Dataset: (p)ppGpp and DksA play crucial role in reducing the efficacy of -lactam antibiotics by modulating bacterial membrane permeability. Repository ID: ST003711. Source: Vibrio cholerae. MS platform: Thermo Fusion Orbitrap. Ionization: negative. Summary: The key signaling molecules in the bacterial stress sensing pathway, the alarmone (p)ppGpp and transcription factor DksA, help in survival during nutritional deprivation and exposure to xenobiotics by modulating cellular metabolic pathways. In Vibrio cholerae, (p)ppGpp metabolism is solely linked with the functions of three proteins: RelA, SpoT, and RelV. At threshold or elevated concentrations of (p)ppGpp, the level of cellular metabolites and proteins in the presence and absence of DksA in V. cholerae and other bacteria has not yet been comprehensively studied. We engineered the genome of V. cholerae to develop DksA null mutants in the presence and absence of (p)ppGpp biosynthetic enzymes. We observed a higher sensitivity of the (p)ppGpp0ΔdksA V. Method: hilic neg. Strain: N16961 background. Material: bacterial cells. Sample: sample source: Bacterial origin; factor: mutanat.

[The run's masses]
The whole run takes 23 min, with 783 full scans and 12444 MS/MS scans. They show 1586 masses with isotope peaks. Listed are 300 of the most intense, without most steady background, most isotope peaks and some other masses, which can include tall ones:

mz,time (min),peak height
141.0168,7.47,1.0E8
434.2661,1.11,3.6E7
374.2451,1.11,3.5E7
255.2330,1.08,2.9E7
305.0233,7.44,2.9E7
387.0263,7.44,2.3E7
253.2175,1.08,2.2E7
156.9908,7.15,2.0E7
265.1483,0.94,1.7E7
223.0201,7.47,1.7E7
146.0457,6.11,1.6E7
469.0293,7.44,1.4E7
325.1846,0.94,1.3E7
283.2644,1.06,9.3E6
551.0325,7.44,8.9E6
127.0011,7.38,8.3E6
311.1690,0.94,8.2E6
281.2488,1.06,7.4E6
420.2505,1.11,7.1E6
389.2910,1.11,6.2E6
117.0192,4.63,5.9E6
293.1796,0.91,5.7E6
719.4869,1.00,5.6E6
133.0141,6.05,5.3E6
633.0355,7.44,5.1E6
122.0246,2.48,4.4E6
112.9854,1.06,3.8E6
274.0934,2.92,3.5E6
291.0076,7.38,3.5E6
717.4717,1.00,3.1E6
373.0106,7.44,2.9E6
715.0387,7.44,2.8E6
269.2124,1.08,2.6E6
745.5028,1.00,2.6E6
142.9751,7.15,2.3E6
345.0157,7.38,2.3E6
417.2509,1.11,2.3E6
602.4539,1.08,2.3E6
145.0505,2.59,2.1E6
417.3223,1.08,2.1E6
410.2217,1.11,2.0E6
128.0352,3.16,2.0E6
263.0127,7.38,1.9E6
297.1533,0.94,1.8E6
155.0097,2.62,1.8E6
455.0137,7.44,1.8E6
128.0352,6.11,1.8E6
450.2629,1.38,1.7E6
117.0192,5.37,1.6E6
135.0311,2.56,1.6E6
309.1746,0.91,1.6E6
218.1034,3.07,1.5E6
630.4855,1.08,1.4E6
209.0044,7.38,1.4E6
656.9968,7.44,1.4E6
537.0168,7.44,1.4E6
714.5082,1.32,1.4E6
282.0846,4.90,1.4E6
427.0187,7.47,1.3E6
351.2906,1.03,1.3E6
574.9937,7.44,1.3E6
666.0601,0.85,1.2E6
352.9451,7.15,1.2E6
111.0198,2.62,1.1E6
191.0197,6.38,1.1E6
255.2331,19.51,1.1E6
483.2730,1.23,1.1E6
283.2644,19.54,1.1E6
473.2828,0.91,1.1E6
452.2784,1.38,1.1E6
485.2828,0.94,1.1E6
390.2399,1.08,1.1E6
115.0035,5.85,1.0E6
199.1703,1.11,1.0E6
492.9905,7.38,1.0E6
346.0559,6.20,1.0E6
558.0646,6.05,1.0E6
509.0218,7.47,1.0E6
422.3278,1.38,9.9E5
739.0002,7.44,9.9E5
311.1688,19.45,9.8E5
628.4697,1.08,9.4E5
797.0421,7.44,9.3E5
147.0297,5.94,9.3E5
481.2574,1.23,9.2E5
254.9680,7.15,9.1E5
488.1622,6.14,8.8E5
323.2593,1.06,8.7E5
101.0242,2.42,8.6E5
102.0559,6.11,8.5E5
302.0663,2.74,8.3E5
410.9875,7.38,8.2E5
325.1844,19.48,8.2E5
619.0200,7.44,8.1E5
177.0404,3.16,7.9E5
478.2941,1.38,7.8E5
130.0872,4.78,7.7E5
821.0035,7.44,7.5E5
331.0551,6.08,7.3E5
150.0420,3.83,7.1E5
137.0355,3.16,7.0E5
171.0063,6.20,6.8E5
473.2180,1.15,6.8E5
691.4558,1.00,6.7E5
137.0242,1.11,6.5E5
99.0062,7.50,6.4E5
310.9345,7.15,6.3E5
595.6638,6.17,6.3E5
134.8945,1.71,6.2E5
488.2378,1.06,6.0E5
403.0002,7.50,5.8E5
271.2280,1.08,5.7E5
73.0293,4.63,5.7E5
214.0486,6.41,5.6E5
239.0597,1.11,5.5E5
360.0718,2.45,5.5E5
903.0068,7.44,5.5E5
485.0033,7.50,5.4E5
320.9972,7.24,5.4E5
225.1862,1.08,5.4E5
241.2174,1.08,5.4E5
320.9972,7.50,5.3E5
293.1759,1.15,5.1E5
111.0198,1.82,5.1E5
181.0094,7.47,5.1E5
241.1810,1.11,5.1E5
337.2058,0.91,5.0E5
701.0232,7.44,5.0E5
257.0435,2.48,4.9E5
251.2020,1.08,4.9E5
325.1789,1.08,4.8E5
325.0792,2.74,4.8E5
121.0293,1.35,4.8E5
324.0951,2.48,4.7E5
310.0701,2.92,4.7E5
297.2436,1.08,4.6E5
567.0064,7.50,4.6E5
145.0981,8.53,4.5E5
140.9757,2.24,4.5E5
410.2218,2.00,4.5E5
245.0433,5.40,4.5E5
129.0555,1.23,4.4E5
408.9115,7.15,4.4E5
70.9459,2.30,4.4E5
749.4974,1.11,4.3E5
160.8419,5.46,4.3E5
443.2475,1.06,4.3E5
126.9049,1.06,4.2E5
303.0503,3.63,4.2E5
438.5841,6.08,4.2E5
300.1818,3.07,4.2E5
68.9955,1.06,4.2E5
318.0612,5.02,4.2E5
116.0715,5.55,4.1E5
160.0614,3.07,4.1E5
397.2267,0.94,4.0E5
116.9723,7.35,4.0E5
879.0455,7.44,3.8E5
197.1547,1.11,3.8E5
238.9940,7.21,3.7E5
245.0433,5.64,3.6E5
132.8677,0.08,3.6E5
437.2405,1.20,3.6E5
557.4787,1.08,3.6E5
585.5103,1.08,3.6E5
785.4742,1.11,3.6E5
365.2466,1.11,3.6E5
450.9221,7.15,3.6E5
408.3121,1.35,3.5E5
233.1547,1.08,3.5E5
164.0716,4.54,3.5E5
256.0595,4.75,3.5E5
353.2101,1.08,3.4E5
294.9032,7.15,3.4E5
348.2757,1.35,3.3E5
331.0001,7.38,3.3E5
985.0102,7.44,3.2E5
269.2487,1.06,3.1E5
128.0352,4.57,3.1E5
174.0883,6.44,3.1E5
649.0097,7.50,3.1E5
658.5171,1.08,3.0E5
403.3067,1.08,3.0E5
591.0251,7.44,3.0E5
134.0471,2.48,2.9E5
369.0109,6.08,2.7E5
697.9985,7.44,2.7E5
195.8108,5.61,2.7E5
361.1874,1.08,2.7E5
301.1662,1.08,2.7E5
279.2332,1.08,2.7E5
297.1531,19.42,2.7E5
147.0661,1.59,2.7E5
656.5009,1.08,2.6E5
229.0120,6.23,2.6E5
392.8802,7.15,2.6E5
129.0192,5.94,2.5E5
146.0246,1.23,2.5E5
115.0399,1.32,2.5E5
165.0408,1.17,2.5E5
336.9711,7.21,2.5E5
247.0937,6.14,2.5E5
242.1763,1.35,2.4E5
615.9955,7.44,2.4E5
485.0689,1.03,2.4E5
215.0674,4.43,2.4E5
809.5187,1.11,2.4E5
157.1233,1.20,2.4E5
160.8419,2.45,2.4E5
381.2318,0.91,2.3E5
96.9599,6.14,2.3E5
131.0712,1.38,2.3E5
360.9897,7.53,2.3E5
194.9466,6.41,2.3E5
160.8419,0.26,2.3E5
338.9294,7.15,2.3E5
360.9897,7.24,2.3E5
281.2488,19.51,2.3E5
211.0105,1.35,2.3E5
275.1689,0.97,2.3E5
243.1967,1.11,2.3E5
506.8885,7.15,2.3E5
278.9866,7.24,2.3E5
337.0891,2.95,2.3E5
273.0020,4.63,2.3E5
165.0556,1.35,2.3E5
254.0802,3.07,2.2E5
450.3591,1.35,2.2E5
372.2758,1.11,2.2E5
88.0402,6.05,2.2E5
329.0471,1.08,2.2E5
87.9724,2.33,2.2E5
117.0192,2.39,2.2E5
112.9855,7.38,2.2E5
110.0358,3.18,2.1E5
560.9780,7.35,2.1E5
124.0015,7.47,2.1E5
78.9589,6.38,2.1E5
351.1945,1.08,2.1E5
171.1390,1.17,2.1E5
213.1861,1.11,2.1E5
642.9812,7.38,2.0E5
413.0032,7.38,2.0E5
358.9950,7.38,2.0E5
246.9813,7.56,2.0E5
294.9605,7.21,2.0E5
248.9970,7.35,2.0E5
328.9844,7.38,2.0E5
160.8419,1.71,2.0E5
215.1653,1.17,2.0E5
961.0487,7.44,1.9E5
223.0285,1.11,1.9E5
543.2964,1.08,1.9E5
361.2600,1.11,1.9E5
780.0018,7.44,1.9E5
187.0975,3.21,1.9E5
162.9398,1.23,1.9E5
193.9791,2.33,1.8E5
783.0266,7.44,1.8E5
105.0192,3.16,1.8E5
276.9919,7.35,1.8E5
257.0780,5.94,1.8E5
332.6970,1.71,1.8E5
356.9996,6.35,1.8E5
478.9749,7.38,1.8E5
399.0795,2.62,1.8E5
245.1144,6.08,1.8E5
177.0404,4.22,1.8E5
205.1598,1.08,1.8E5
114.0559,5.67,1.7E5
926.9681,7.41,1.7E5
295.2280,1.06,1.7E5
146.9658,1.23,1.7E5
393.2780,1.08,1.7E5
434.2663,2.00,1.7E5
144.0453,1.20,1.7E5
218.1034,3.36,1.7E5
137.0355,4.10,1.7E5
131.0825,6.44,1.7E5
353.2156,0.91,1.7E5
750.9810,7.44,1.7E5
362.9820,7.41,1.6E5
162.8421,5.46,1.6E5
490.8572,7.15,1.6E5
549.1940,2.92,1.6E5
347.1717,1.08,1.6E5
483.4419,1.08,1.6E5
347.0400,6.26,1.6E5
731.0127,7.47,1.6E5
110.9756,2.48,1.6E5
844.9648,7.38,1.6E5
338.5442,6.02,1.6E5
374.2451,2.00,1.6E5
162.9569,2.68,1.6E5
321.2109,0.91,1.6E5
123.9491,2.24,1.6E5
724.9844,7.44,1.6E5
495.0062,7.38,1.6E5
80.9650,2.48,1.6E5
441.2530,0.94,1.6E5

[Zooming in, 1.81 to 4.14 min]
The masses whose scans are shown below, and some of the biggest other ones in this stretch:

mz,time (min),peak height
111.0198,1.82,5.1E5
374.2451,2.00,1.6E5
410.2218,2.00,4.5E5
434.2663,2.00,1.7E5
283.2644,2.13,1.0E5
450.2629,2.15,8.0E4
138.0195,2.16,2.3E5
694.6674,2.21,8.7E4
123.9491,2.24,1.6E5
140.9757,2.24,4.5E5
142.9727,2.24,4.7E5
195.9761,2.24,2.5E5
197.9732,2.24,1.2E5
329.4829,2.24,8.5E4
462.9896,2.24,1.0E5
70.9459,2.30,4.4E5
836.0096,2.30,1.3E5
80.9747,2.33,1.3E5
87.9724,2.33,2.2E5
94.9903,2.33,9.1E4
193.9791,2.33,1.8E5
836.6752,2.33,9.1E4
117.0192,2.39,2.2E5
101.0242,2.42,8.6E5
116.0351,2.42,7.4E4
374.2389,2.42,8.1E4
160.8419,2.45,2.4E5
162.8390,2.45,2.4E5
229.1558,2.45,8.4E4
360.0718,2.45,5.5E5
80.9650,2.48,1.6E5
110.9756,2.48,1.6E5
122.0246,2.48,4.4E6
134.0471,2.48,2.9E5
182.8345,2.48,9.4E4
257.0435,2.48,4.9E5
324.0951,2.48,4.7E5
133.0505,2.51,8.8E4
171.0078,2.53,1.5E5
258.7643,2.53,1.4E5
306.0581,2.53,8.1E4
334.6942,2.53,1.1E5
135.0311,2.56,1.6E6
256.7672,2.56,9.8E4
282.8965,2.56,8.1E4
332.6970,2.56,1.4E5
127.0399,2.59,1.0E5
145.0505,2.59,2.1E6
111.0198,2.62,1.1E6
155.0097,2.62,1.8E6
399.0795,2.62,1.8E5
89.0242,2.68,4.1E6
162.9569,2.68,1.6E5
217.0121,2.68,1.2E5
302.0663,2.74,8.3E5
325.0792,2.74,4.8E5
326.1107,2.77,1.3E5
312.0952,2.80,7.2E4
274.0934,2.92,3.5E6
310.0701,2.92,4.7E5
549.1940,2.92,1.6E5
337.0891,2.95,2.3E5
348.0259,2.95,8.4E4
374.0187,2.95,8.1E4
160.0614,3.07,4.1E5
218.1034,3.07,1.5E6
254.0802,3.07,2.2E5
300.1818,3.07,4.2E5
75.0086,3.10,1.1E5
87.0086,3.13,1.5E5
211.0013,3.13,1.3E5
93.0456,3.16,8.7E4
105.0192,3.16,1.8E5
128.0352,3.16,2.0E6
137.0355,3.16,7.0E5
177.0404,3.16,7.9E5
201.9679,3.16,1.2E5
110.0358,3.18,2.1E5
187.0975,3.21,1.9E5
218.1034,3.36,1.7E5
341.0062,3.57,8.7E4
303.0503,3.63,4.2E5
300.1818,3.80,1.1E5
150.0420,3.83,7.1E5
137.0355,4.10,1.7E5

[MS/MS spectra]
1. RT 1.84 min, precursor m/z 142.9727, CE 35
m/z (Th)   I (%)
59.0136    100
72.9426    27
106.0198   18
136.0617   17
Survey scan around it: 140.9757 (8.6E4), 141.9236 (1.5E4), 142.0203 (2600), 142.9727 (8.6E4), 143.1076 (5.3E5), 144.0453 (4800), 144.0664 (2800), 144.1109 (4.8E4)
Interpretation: Reads as inorganic or metal-containing ion. This scan alone may not settle the call. The spectrum may be mixed.

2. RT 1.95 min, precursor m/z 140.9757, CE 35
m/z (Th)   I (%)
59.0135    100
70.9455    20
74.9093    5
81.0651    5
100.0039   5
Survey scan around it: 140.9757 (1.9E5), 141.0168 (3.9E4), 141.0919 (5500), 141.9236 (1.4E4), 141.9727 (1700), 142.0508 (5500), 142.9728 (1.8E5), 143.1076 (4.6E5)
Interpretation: Unknown.

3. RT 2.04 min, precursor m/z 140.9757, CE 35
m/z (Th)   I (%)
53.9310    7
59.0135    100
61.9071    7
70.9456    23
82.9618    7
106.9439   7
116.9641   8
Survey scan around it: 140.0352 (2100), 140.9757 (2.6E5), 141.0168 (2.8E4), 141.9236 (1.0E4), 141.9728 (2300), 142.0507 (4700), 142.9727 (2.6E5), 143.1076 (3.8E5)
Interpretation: Reads as inorganic or metal-containing ion.

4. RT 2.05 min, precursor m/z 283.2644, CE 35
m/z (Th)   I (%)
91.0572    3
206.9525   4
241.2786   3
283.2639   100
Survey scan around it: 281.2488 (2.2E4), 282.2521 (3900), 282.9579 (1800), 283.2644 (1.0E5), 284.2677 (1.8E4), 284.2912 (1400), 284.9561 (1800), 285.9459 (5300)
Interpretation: Ion formula probably C18H35O2-.

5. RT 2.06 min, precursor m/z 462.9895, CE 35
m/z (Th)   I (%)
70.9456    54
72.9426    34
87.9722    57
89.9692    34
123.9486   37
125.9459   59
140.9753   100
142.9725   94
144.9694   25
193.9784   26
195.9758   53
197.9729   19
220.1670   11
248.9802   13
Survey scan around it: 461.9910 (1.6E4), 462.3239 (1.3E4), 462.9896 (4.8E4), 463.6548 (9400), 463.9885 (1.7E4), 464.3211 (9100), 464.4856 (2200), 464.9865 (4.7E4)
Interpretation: Reads as inorganic or metal-containing ion.

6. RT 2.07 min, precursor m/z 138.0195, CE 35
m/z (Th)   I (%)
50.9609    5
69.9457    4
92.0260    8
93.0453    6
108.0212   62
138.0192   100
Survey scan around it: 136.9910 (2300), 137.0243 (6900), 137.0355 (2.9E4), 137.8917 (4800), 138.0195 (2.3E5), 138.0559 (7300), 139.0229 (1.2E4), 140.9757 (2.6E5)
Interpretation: [M-H]- of C6H5NO3; best candidate, uncertain: 4-Nitrophenol, O=[N+]([O-])c1ccc(O)cc1.

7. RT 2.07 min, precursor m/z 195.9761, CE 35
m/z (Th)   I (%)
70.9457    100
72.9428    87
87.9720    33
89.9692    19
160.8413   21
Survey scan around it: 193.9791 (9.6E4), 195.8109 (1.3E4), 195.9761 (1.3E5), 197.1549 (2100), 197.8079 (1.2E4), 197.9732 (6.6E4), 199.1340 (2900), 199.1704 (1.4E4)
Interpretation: Reads as inorganic or metal-containing ion.

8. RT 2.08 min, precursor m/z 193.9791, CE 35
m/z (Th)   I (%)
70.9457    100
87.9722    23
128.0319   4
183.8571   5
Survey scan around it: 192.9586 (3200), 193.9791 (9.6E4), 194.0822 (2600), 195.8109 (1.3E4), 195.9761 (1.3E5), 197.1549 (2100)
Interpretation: Reads as inorganic or metal-containing ion.

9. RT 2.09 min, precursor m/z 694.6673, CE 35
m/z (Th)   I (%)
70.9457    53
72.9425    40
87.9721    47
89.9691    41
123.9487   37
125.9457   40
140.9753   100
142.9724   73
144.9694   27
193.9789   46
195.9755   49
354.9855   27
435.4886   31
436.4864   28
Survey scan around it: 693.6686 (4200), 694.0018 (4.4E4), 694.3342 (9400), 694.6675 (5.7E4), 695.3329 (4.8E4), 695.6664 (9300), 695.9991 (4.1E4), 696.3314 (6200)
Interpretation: Reads as inorganic or metal-containing ion. The spectrum may be mixed.

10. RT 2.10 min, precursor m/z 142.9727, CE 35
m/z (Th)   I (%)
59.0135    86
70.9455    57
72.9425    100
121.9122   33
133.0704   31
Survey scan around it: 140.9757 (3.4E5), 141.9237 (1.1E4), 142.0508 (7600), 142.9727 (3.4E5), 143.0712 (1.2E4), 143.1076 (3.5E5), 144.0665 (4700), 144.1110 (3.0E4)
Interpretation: Reads as inorganic or metal-containing ion. The spectrum may be mixed.

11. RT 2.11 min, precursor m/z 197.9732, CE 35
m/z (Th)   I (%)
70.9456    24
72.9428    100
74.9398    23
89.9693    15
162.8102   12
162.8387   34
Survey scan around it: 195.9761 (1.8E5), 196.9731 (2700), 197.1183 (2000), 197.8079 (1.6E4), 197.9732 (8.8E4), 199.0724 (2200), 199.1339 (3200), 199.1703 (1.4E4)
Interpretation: Reads as inorganic or metal-containing ion.

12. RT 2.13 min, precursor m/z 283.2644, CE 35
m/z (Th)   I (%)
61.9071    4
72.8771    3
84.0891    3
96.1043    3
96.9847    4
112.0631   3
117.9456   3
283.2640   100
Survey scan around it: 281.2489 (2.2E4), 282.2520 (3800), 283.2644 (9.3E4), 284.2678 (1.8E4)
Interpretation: Ion formula probably C18H35O2-.

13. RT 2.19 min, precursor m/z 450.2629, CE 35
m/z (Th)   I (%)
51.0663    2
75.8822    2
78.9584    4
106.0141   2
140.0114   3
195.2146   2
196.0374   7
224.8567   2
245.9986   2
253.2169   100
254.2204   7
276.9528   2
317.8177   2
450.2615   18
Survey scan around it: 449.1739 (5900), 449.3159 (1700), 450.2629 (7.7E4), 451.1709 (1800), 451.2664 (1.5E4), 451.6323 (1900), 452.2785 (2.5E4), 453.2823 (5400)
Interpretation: [M-H]- of LPE 16:1, C21H42NO7P (rule-based lipid annotation).
Peak formulas, by exact mass: 196.0374 C5H11NO5P-; 253.2169 C16H29O2-; 450.2615 C21H41NO7P- precursor

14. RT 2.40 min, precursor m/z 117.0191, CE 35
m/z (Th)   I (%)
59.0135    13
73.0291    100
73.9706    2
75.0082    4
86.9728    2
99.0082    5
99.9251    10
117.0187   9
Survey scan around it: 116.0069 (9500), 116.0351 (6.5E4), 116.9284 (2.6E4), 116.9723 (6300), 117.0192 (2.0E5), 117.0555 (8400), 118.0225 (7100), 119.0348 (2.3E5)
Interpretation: The ion is C4H5O4-.
Peak formulas, by exact mass: 59.0135 C2H3O2-; 73.0291 C3H5O2-; 75.0082 C2H3O3-; 99.0082 C4H3O3-; 117.0187 C4H5O4- precursor

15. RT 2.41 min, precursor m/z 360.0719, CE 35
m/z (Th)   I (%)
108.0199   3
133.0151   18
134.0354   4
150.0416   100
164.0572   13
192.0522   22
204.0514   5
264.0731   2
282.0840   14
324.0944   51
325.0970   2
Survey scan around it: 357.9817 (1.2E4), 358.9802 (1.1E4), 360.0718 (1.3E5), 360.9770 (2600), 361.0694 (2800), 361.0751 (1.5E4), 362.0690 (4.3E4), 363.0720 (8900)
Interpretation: Ion C12H15ClN5O6-, likely [M+Cl]- of C12H15N5O6; structure open.
Ranked candidates for C12H15N5O6 [M+Cl]-: CC(=O)OCC1OC(n2cnc3c(=O)[nH]c(N)nc32)C(O)C1O 18%; CC(=O)Nc1nc2c(ncn2C2OC(CO)C(O)C2O)c(=O)[nH]1 6%; none of these 76%
Peak formulas, by exact mass: 134.0354 C6H4N3O-; 150.0416 C5H4N5O-; 164.0572 C6H6N5O-; 192.0522 C7H6N5O2-; 282.0840 C10H12N5O5-; 324.0944 C12H14N5O6-

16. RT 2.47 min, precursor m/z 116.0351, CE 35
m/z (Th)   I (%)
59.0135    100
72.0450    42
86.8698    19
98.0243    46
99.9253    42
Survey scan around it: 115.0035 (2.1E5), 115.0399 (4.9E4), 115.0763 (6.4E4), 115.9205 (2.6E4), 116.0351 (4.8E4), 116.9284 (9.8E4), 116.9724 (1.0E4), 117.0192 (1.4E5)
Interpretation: Ion C4H6NO3-, likely [M-H]- of C4H7NO3; structure open. The spectrum may be mixed.
Ranked candidates for C4H7NO3 [M-H]-: 4-nitrosobutanoic acid, O=NCCCC(=O)O 15%; Succinamic acid, NC(=O)CCC(=O)O 3%; none of these 82%
Peak formulas, by exact mass: 59.0135 C2H3O2-; 72.0450 C3H6NO-; 98.0243 C4H4NO2-

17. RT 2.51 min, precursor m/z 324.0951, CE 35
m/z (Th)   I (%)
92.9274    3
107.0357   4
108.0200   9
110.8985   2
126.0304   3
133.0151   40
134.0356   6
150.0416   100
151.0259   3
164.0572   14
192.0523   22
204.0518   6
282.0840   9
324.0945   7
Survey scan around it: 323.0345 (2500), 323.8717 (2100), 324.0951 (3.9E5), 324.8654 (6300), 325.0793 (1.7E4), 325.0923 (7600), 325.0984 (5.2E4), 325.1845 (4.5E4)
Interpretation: Appears at about the same time as scan 15, and the two masses fit one molecule, C12H15N5O6, as [M+Cl]- there and [M-H]- here. The ion is then C12H14N5O6-.
Peak formulas, by exact mass: 108.0200 C4H2N3O-; 134.0356 C6H4N3O-; 150.0416 C5H4N5O-; 164.0572 C6H6N5O-; 192.0523 C7H6N5O2-; 204.0518 C8H6N5O2-; 282.0840 C10H12N5O5-; 324.0945 C12H14N5O6- precursor

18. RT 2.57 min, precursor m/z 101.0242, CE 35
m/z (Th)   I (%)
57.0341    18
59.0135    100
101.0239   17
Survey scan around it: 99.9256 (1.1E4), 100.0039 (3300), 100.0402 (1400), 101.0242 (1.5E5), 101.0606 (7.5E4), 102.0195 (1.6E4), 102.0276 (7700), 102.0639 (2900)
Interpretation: Ion C4H5O3-, likely [M-H]- of C4H6O3; structure open.
Ranked candidates for C4H6O3 [M-H]-: Acetic anhydride, CC(=O)OC(C)=O 20%; 3,4-dihydroxybut-3-en-2-one, CC(=O)C(O)=CO 17%; Methyl pyruvate, COC(=O)C(C)=O 4%; none of these 59%
Peak formulas, by exact mass: 57.0341 C3H5O-; 59.0135 C2H3O2-; 101.0239 C4H5O3- precursor

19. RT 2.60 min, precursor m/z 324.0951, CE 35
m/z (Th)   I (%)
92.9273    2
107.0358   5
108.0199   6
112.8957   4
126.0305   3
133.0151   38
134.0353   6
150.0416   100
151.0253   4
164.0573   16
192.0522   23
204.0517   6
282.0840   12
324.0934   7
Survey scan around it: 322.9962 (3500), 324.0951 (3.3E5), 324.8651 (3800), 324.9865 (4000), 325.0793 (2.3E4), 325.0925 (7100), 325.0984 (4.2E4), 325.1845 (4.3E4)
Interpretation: Comes out with scan 15, and together they fit one molecule, C12H15N5O6, as [M+Cl]- there and [M-H]- here. That would make the ion C12H14N5O6-.
Peak formulas, by exact mass: 107.0358 C4H3N4-; 108.0199 C4H2N3O-; 134.0353 C6H4N3O-; 150.0416 C5H4N5O-; 164.0573 C6H6N5O-; 192.0522 C7H6N5O2-; 204.0517 C8H6N5O2-; 282.0840 C10H12N5O5-; 324.0934 C12H14N5O6- precursor

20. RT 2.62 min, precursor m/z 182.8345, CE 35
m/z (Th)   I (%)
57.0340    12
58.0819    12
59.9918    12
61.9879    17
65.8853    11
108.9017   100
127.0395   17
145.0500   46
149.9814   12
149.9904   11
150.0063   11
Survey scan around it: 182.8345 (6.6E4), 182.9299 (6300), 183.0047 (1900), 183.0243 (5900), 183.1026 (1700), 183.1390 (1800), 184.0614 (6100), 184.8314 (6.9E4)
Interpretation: Not annotated.

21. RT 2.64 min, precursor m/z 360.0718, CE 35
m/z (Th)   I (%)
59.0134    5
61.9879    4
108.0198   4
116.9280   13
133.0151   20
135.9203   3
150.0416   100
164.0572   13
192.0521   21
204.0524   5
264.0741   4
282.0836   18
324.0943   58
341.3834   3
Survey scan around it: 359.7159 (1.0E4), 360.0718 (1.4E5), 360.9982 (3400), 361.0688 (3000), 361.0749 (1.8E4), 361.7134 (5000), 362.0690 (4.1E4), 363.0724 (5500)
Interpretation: Ion C12H15ClN5O6-, likely [M+Cl]- of C12H15N5O6; structure open. Class: Purine nucleosides.
Ranked candidates for C12H15N5O6 [M+Cl]-: CC(=O)OCC1OC(n2cnc3c(=O)[nH]c(N)nc32)C(O)C1O 18%; CC(=O)Nc1nc2c(ncn2C2OC(CO)C(O)C2O)c(=O)[nH]1 6%; none of these 76%
Peak formulas, by exact mass: 59.0134 C2H3O2-; 150.0416 C5H4N5O-; 164.0572 C6H6N5O-; 192.0521 C7H6N5O2-; 204.0524 C8H6N5O2-; 282.0836 C10H12N5O5-; 324.0943 C12H14N5O6-

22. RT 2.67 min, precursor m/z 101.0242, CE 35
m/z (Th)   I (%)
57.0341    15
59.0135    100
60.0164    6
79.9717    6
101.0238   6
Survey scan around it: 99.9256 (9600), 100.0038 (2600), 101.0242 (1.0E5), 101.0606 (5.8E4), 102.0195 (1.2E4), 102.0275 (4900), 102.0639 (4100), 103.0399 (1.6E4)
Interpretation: Ion C4H5O3-, likely [M-H]- of C4H6O3; structure open.
Ranked candidates for C4H6O3 [M-H]-: 3-hydroxybut-3-enoic Acid, C=C(O)CC(=O)O 10%; Acetic anhydride, CC(=O)OC(C)=O 4%; none of these 86%
Peak formulas, by exact mass: 57.0341 C3H5O-; 59.0135 C2H3O2-; 101.0238 C4H5O3- precursor

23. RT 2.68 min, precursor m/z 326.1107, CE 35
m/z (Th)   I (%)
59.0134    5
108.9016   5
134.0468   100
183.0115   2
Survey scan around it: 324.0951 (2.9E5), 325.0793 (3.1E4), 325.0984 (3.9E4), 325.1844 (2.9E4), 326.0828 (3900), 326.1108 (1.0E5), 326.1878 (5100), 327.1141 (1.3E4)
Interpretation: [M+CH3COO]- of C10H13N5O4, probably Adenosine, Nc1ncnc2c1ncn2C1OC(CO)C(O)C1O.
Ranked candidates for C10H13N5O4 [M+CH3COO]-: Adenosine, Nc1ncnc2c1ncn2C1OC(CO)C(O)C1O 71%; none of these 29%
Peak formulas, by exact mass: 59.0134 C2H3O2-; 134.0468 C5H4N5- deprotonated adenine

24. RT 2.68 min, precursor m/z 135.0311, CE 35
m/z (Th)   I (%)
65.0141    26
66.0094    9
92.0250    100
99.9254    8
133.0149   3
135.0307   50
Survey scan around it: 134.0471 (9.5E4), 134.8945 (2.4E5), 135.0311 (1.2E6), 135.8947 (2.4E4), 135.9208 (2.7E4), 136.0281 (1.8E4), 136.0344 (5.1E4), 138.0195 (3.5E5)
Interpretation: The ion is C5H3N4O-.
Peak formulas, by exact mass: 65.0141 C3HN2-; 92.0250 C4H2N3-; 135.0307 C5H3N4O- precursor

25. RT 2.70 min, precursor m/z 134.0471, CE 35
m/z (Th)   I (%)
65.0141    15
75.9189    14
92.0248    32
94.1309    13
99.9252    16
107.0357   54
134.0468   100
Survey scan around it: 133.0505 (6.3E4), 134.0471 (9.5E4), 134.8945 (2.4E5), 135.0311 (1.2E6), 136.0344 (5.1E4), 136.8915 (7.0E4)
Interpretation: The ion is C5H4N5-. May be an in-source fragment.
Peak formulas, by exact mass: 65.0141 C3HN2-; 92.0248 C4H2N3-; 107.0357 C4H3N4-; 134.0468 C5H4N5- precursor

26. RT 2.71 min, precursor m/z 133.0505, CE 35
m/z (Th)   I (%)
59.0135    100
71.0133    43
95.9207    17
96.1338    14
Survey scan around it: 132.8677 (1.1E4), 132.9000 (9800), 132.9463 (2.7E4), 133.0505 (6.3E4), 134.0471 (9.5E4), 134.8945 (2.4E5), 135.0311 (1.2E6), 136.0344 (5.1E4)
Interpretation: The ion is C5H9O4-.
Peak formulas, by exact mass: 59.0135 C2H3O2-; 71.0133 C3H3O2-

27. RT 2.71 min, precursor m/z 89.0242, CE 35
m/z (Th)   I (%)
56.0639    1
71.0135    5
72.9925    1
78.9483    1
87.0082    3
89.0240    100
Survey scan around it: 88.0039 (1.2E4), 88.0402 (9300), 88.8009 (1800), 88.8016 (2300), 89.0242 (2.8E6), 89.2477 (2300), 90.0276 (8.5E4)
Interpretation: The ion is C3H5O3-.
Peak formulas, by exact mass: 71.0135 C3H3O2-; 72.9925 C2HO3-; 89.0240 C3H5O3- precursor

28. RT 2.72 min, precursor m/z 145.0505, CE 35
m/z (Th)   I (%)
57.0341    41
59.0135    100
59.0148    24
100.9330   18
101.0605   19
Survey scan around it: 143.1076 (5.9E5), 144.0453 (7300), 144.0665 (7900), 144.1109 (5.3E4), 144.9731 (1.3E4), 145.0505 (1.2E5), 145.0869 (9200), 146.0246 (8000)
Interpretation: The ion is C6H9O4-.
Peak formulas, by exact mass: 57.0341 C3H5O-; 59.0135 C2H3O2-; 101.0605 C5H9O2-

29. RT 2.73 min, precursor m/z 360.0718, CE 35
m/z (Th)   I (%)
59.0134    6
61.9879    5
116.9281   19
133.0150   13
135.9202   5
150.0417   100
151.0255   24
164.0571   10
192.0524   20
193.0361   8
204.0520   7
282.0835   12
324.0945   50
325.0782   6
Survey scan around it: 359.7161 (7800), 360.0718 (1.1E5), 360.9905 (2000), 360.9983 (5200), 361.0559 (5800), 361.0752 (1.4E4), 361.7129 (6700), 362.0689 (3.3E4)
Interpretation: Ion C12H15ClN5O6-, likely [M+Cl]- of C12H15N5O6; structure open. Class: Purine nucleosides.
Ranked candidates for C12H15N5O6 [M+Cl]-: CC(=O)OCC1OC(n2cnc3c(=O)[nH]c(N)nc32)C(O)C1O 18%; CC(=O)Nc1nc2c(ncn2C2OC(CO)C(O)C2O)c(=O)[nH]1 6%; none of these 76%
Peak formulas, by exact mass: 59.0134 C2H3O2-; 150.0417 C5H4N5O-; 151.0255 C5H3N4O2-; 164.0571 C6H6N5O-; 192.0524 C7H6N5O2-; 193.0361 C7H5N4O3-; 204.0520 C8H6N5O2-; 282.0835 C10H12N5O5-; 324.0945 C12H14N5O6-

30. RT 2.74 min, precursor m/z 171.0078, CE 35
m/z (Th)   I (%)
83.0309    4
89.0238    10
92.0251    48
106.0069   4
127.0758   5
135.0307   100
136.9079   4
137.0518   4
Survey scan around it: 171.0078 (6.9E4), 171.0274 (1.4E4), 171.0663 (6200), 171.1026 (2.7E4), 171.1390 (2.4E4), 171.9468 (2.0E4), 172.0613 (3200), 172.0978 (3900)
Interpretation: The ion is C5H4ClN4O-.
Peak formulas, by exact mass: 92.0251 C4H2N3-; 135.0307 C5H3N4O-

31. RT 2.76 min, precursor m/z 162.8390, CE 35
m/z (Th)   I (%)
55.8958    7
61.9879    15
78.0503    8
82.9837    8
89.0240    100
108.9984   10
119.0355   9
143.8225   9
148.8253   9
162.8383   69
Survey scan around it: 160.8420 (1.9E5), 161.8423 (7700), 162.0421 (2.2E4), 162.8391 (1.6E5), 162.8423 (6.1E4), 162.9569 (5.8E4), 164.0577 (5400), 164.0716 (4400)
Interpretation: Not annotated.

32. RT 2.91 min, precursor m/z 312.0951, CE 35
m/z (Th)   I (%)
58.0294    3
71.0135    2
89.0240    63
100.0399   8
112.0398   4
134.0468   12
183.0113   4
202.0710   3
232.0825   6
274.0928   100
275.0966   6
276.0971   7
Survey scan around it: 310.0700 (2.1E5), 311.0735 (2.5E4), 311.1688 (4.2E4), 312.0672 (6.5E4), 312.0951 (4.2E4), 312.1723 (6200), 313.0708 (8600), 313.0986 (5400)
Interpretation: This mass peaks at the same time as that of scan 23, and together they fit one molecule, C10H13N5O4, as [M+CH3COO]- there and [M+HCOO]- here. That would make the ion C11H14N5O6-.

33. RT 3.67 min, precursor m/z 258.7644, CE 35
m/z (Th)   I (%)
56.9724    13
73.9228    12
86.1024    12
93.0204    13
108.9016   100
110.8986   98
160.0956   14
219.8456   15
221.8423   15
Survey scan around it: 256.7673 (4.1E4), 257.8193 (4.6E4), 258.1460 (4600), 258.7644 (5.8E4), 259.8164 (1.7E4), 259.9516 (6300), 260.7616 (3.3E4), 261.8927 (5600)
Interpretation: Reads as inorganic or metal-containing ion.

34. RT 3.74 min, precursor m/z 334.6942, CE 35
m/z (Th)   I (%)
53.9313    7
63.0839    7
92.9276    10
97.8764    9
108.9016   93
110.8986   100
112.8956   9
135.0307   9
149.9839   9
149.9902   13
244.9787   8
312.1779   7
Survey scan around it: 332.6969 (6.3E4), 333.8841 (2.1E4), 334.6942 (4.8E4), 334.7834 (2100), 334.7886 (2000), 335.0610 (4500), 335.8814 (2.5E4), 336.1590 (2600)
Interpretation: Reads as inorganic or metal-containing ion.

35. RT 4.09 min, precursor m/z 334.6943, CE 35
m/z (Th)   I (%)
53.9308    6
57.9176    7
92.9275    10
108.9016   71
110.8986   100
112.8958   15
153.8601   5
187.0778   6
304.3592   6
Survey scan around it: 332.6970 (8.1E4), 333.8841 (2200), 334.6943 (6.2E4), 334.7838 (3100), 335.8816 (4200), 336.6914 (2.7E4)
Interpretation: Reads as inorganic or metal-containing ion.

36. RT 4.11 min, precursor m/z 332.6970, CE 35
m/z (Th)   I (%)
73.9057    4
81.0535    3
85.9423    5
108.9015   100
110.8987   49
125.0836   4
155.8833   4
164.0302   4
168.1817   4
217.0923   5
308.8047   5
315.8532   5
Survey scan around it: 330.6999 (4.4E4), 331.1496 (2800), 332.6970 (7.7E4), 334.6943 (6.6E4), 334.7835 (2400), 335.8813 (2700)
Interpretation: Reads as inorganic or metal-containing ion. This scan alone may not settle the call.

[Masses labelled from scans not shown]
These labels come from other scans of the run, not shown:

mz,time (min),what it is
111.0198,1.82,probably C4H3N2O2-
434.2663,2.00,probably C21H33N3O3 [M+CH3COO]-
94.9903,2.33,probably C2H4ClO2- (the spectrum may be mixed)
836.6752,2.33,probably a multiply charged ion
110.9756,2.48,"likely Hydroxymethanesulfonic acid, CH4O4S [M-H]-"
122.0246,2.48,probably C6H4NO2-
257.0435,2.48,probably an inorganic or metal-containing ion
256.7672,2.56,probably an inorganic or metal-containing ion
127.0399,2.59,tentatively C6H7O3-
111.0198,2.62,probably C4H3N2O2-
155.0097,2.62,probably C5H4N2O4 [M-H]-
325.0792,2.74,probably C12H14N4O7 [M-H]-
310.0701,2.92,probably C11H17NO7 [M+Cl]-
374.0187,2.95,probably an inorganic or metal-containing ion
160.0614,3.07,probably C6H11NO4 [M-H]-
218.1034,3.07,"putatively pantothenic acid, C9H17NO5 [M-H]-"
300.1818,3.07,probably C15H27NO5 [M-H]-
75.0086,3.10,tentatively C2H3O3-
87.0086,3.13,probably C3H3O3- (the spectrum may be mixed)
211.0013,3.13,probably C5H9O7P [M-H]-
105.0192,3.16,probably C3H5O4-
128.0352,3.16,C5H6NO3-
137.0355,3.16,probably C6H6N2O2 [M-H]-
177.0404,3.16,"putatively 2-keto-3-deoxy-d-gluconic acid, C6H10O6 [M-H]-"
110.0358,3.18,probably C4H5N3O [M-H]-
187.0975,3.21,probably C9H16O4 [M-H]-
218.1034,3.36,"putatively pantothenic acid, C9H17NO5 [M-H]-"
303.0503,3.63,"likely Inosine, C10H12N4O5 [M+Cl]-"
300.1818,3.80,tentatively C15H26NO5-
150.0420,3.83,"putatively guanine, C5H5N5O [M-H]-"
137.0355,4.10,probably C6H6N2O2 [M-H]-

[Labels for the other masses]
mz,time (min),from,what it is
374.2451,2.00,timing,probably [M-H]- of the molecule that gives 434.2663 (C21H33N3O3)
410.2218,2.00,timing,probably [M+Cl]- of the molecule that gives 434.2663 (C21H33N3O3)
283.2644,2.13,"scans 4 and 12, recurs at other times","tentatively C18H35O2- (perhaps background, or a peak's tail)"
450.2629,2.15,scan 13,"LPE 16:1, C21H42NO7P [M-H]-"
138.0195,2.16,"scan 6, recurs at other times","tentatively 4-Nitrophenol, C6H5NO3 [M-H]-, usually a lab contaminant (perhaps background, or a peak's tail)"
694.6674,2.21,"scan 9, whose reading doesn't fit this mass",not assigned
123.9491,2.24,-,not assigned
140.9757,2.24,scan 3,probably an inorganic or metal-containing ion
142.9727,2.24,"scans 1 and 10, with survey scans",probably an isotope peak of 140.9757
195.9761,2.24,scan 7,probably an inorganic or metal-containing ion
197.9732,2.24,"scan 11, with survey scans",probably an isotope peak of 195.9761
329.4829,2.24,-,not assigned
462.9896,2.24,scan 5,probably an inorganic or metal-containing ion
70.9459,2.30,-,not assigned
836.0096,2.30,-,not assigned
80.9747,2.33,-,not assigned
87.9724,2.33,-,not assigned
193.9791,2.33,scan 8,probably an inorganic or metal-containing ion
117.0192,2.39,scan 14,C4H5O4-
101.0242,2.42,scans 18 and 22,probably C4H6O3 [M-H]-
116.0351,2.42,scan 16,probably C4H7NO3 [M-H]- (the spectrum may be mixed)
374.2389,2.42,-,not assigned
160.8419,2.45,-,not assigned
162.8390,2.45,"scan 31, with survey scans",probably an isotope peak of 160.8419
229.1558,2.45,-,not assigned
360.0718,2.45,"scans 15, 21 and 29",probably C12H15N5O6 [M+Cl]-
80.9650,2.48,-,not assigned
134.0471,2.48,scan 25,C5H4N5-
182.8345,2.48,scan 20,not assigned
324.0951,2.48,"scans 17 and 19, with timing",probably [M-H]- of the molecule that gives 360.0718 (C12H15N5O6)
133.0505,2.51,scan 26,C5H9O4-
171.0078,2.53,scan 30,C5H4ClN4O-
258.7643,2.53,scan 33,probably an inorganic or metal-containing ion
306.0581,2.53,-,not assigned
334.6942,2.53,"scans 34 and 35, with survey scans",probably an isotope peak of 332.6970
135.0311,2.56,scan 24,C5H3N4O-
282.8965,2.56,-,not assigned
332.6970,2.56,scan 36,probably an inorganic or metal-containing ion
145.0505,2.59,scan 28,C6H9O4-
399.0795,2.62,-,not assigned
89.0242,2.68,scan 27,C3H5O3-
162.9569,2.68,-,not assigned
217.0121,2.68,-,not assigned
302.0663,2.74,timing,probably [M+Cl]- of the molecule that gives 326.1107 (likely Adenosine)
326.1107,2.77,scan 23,"likely Adenosine, C10H13N5O4 [M+CH3COO]-"
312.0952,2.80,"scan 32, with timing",probably [M+HCOO]- of the molecule that gives 326.1107 (likely Adenosine)
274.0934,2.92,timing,probably [M-H]- of the molecule that gives 310.0701 (C11H17NO7)
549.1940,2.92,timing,probably [2M-H]- of the molecule that gives 310.0701 (C11H17NO7)
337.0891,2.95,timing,probably [M+NO3]- of the molecule that gives 310.0701 (C11H17NO7)
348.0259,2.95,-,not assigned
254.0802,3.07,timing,probably [M+Cl]- of the molecule that gives 218.1034 (putatively pantothenic acid)
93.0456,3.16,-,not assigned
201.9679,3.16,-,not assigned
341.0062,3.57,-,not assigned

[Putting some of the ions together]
- At 2.00 min, 3 masses probably come from one molecule, C21H33N3O3: 434.2663 [M+CH3COO]-, 374.2451 [M-H]- and 410.2218 [M+Cl]-.
- At 2.45 min, 2 masses probably come from one molecule, C12H15N5O6: 360.0718 [M+Cl]- and 324.0951 [M-H]-.
- At 2.77 min, 3 masses probably come from one molecule, likely Adenosine (C10H13N5O4): 326.1107 [M+CH3COO]-, 312.0952 [M+HCOO]- and 302.0663 [M+Cl]-.
- At 2.92 min, 4 masses probably come from one molecule, C11H17NO7: 310.0701 [M+Cl]-, 274.0934 [M-H]-, 337.0891 [M+NO3]- and 549.1940 [2M-H]-.
- At 3.07 min, 2 masses probably come from one molecule, putatively pantothenic acid (C9H17NO5): 218.1034 [M-H]- and 254.0802 [M+Cl]-.